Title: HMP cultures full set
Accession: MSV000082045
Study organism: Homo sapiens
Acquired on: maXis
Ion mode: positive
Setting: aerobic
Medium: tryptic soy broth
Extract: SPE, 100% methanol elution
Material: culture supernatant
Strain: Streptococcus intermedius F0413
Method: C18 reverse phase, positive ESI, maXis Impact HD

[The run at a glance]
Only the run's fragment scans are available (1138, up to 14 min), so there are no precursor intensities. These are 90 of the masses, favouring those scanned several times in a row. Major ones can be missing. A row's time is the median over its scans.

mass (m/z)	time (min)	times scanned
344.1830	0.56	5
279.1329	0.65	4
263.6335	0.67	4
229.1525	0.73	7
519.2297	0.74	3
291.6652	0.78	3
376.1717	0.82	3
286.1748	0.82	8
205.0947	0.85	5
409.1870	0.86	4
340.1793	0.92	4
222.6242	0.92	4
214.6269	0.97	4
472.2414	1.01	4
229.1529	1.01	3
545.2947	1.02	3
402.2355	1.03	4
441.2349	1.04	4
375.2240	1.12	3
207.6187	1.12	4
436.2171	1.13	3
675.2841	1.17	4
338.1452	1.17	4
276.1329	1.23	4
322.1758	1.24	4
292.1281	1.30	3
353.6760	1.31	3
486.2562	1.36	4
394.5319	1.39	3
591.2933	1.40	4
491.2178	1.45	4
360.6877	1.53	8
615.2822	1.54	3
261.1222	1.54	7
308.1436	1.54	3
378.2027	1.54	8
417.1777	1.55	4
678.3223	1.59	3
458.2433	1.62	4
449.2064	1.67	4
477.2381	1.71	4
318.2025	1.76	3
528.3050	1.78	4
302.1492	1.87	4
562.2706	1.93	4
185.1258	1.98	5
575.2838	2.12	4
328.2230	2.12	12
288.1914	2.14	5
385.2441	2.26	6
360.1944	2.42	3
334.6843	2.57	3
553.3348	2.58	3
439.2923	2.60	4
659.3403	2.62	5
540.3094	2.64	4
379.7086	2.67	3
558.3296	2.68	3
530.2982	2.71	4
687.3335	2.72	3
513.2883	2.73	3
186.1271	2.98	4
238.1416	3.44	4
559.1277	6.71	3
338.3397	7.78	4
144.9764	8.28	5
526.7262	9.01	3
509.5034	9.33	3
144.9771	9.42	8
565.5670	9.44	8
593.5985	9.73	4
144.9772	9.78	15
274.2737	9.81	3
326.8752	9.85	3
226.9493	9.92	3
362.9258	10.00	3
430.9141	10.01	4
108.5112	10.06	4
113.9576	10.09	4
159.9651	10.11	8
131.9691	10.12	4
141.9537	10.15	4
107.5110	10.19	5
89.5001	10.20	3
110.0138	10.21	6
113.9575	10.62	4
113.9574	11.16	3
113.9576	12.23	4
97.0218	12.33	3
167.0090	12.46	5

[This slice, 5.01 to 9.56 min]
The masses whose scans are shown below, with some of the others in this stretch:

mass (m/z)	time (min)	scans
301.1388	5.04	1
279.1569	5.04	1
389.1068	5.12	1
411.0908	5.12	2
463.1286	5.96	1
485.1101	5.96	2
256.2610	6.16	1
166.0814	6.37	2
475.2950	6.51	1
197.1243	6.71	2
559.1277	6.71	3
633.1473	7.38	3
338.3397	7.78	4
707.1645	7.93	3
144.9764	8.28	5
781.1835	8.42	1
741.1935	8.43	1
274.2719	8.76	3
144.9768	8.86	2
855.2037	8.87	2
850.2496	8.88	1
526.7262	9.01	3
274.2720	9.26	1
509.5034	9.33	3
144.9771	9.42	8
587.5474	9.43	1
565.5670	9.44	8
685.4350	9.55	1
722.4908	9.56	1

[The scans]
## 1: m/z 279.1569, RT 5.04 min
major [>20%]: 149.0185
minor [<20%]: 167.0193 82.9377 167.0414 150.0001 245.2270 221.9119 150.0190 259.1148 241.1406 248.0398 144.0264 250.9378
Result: The ion is C16H23O4+. This scan alone may not settle the call. Much of the strong signal is not assigned to this ion.

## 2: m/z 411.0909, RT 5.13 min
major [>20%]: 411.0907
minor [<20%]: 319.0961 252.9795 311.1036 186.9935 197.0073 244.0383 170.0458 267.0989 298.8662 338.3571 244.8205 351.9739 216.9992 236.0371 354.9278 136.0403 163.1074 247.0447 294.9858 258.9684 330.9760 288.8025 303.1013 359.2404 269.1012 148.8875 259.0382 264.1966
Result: Best ion formula, uncertain: C20H15F3N2NaO3+. Another ion of the same compound would help confirm this. Confidence 0.54.
Peak formulas, by exact mass: 136.0403 C4H7FNO3+; 247.0447 C11H7F3N2Na+; 303.1013 C18H15FNNaO+•; 319.0961 C18H15FNNaO2+•; 411.0907 precursor

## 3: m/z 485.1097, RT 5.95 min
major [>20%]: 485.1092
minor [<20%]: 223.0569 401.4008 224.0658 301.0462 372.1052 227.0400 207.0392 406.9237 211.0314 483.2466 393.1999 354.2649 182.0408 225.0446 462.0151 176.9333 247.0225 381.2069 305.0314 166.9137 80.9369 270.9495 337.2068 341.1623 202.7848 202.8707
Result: Best ion formula, uncertain: C23H21F3N2NaO3S+. Another ion of the same compound would help confirm this. Confidence 0.76.

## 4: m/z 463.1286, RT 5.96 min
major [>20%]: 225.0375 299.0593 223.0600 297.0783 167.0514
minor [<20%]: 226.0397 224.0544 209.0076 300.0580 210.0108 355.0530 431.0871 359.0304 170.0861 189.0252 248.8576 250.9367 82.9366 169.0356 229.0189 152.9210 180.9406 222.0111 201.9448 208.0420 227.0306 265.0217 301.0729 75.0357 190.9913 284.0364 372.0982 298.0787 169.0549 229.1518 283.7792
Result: Best ion formula, uncertain: C23H22F3N2O3S+. This scan alone may not settle the call. Confidence 0.80.
Peak formulas, by exact mass: 75.0357 C2H4FN2+; 223.0600 C9H13F2O2S+; 355.0530 C18H12FN2O3S+; 359.0304 C17H9F2N2O3S+

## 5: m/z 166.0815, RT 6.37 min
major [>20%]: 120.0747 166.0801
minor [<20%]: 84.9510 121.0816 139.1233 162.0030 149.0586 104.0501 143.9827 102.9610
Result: Neutral losses: CH2O2 to 120.0747. Formula: undetermined. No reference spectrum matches.

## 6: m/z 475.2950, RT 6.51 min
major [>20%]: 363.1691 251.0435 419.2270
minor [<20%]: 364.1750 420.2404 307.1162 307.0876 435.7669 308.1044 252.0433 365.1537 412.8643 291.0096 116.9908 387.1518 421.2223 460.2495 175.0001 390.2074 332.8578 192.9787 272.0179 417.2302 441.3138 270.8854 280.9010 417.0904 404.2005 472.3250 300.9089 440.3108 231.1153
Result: The ion is C28H44O4P+. This scan alone may not settle the call. Much of the strong signal is not assigned to this ion.

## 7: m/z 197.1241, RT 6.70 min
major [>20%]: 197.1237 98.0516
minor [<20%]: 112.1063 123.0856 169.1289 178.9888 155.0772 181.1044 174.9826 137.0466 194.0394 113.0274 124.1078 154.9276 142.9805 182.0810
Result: Neutral losses: CO to 169.1289, C3H6 to 155.0772. Formula: undetermined. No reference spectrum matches.

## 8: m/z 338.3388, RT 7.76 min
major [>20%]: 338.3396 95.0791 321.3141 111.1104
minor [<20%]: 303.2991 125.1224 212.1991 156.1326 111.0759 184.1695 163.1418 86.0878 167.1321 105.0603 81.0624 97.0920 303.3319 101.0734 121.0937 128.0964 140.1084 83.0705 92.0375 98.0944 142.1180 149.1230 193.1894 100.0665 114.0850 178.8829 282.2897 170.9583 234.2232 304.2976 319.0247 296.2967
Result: The ion is C22H44NO+. This scan alone may not settle the call.

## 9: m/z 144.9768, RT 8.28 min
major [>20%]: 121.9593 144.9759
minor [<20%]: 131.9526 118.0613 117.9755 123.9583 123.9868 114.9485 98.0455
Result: Likely inorganic or metal-containing ion. This scan alone may not settle the call. Confidence 0.73.

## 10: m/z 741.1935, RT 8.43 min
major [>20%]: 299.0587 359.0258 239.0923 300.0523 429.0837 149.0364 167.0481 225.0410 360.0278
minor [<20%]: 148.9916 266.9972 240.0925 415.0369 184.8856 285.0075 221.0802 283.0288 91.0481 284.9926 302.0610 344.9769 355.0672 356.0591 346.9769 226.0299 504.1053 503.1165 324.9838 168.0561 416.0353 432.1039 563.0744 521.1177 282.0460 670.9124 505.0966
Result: Likely siloxane background ion. This scan alone may not settle the call. Confidence 0.93.

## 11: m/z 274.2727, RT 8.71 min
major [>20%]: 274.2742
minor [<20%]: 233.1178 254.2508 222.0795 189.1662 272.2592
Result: Best ion formula, uncertain: C16H36NO2+.

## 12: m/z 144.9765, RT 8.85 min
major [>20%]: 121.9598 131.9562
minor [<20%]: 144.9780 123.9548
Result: Likely inorganic or metal-containing ion. Confidence 0.80.

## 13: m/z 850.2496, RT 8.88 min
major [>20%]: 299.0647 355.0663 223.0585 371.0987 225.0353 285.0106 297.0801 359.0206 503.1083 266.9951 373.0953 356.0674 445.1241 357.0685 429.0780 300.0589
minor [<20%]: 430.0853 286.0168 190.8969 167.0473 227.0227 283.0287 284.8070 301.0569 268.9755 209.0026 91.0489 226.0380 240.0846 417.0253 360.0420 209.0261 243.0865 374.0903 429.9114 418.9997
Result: Likely siloxane background ion. This scan alone may not settle the call. Confidence 0.93.

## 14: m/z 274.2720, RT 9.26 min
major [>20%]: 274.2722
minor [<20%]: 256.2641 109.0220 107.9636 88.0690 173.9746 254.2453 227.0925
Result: Best ion formula, uncertain: C16H36NO2+. This scan alone may not settle the call.

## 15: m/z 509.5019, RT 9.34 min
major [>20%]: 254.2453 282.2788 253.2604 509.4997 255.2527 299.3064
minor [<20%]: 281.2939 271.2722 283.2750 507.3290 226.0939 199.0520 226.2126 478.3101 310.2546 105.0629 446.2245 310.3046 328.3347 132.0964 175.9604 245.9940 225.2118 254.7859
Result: Likely formula C32H64N2O2 ([M+H]+, ion C32H65N2O2+). Confidence 0.91. Class: Fatty Acyls.
Ranked candidates for C32H64N2O2 [M+H]+: N-[2-(tetradecanoylamino)ethyl]hexadecanamide, CCCCCCCCCCCCCCCC(=O)NCCNC(=O)CCCCCCCCCCCCC: 0.50; none of these: 0.50
Peak formulas, by exact mass: 254.2453 C16H32NO+; 271.2722 C16H35N2O+; 281.2939 C18H37N2+; 282.2788 C18H36NO+; 283.2750 C17H35N2O+; 299.3064 C18H39N2O+; 509.4997 precursor

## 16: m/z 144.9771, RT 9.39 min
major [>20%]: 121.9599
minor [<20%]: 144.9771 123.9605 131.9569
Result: Likely inorganic or metal-containing ion. Confidence 0.80.

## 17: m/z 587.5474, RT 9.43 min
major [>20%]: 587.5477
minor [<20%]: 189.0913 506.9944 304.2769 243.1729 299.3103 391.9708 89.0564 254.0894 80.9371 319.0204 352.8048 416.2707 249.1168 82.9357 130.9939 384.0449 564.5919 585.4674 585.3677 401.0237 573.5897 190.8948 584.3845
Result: The ion is C36H72N2NaO2+. Another ion of the same compound would help confirm this.

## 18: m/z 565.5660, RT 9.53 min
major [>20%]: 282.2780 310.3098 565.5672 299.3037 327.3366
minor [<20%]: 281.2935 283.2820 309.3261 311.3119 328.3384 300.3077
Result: Likely N-[2-(hexadecanoylamino)ethyl]octadecanamide, CCCCCCCCCCCCCCCCCC(=O)NCCNC(=O)CCCCCCCCCCCCCCC or a close isomer (C36H72N2O2, [M+H]+). Confidence 0.73. Class: Fatty Acyls.
Peak formulas, by exact mass: 281.2935 C18H37N2+; 282.2780 C18H36NO+; 299.3037 C18H39N2O+; 309.3261 C20H41N2+; 310.3098 C20H40NO+; 327.3366 C20H43N2O+; 565.5672 precursor

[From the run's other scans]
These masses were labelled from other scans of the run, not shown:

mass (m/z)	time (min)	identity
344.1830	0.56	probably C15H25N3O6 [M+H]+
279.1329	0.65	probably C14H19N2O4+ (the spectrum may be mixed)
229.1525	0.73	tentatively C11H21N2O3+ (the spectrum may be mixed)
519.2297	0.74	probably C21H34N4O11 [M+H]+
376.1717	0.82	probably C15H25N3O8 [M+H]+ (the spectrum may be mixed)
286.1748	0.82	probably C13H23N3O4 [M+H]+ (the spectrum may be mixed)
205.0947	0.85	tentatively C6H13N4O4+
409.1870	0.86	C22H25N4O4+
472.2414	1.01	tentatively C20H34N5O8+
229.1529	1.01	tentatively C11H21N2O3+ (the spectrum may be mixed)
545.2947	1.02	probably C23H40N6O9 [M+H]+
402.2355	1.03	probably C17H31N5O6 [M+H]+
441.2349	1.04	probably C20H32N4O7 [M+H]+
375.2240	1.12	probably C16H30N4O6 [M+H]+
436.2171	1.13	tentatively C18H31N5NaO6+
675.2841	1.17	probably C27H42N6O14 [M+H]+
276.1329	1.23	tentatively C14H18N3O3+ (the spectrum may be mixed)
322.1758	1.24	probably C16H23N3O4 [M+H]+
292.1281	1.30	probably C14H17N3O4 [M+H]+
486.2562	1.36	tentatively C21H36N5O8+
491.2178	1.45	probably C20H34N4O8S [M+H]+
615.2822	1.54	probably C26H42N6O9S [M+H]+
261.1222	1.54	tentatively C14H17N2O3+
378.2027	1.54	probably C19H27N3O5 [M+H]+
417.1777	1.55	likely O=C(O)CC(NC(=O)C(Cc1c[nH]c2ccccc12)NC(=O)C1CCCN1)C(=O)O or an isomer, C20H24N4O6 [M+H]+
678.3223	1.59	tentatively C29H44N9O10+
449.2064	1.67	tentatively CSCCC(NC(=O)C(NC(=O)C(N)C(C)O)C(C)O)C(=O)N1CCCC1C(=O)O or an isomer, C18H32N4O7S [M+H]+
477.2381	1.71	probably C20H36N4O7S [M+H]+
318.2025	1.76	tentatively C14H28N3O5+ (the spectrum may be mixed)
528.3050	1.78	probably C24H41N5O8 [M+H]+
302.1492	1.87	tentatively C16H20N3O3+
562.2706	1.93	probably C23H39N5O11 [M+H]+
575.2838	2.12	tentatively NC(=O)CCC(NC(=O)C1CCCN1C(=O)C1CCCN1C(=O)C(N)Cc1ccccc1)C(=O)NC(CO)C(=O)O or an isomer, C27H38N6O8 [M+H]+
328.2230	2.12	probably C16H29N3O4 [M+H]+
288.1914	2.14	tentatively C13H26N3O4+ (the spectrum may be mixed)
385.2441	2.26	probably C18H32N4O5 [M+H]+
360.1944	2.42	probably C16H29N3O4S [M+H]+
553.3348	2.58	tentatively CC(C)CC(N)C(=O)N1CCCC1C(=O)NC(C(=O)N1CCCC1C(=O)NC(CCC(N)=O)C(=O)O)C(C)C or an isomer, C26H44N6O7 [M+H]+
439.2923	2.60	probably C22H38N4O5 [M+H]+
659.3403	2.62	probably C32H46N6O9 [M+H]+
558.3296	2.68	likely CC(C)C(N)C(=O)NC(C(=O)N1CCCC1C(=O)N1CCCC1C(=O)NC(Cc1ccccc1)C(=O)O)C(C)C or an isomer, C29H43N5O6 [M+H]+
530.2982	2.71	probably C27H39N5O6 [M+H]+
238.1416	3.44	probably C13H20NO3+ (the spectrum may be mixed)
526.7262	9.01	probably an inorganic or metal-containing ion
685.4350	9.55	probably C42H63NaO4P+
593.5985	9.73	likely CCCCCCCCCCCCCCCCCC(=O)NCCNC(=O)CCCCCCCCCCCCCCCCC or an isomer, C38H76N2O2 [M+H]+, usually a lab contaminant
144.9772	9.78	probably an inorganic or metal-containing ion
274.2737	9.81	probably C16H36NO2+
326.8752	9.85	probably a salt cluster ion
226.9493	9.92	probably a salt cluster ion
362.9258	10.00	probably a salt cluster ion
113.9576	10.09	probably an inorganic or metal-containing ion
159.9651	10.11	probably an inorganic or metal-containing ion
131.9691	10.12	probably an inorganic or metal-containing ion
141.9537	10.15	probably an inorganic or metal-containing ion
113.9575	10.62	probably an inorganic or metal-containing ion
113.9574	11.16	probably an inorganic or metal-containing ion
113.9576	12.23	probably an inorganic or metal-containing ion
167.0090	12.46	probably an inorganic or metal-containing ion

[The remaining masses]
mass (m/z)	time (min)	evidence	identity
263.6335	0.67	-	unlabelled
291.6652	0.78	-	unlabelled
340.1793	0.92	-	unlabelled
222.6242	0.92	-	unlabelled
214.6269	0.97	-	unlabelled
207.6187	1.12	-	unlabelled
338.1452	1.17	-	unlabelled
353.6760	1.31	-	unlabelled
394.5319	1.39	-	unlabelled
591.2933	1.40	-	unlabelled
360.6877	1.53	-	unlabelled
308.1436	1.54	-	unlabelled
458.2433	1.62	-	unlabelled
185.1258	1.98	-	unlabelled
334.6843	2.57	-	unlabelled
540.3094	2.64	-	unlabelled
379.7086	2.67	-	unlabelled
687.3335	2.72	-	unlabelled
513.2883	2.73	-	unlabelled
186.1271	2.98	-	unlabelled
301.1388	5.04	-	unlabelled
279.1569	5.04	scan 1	probably C16H23O4+ (the spectrum may be mixed)
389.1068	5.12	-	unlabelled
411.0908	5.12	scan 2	tentatively C20H15F3N2NaO3+
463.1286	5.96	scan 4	tentatively C23H22F3N2O3S+
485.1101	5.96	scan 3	tentatively C23H21F3N2NaO3S+
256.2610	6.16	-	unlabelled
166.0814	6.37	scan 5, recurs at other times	unlabelled (perhaps background, or a peak's tail)
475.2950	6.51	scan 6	probably C28H44O4P+ (the spectrum may be mixed)
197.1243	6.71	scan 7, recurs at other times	unlabelled (perhaps background, or a peak's tail)
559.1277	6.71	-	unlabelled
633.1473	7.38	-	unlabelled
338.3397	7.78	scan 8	probably C22H44NO+
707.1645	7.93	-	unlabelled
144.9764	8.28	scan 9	probably an inorganic or metal-containing ion
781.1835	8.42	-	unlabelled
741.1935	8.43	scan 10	probably a siloxane background ion
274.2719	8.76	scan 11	tentatively C16H36NO2+
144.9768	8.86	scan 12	probably an inorganic or metal-containing ion
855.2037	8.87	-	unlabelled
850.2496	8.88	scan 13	probably a siloxane background ion
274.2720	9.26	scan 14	tentatively C16H36NO2+
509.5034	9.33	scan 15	probably C32H64N2O2 [M+H]+
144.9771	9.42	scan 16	probably an inorganic or metal-containing ion
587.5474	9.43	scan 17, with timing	probably [M+Na]+ of the molecule that gives 565.5670 (likely N-[2-(hexadecanoylamino)ethyl]octadecanamide or an isomer), usually a lab contaminant
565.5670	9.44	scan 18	likely N-[2-(hexadecanoylamino)ethyl]octadecanamide or an isomer, C36H72N2O2 [M+H]+, usually a lab contaminant
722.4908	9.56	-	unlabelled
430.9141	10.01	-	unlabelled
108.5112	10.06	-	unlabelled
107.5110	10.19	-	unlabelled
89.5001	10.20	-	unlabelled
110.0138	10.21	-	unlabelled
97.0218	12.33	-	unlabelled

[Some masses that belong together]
- At 9.44 min, 2 masses probably come from one molecule, likely N-[2-(hexadecanoylamino)ethyl]octadecanamide or an isomer (C36H72N2O2), usually a lab contaminant: 565.5670 [M+H]+ and 587.5474 [M+Na]+.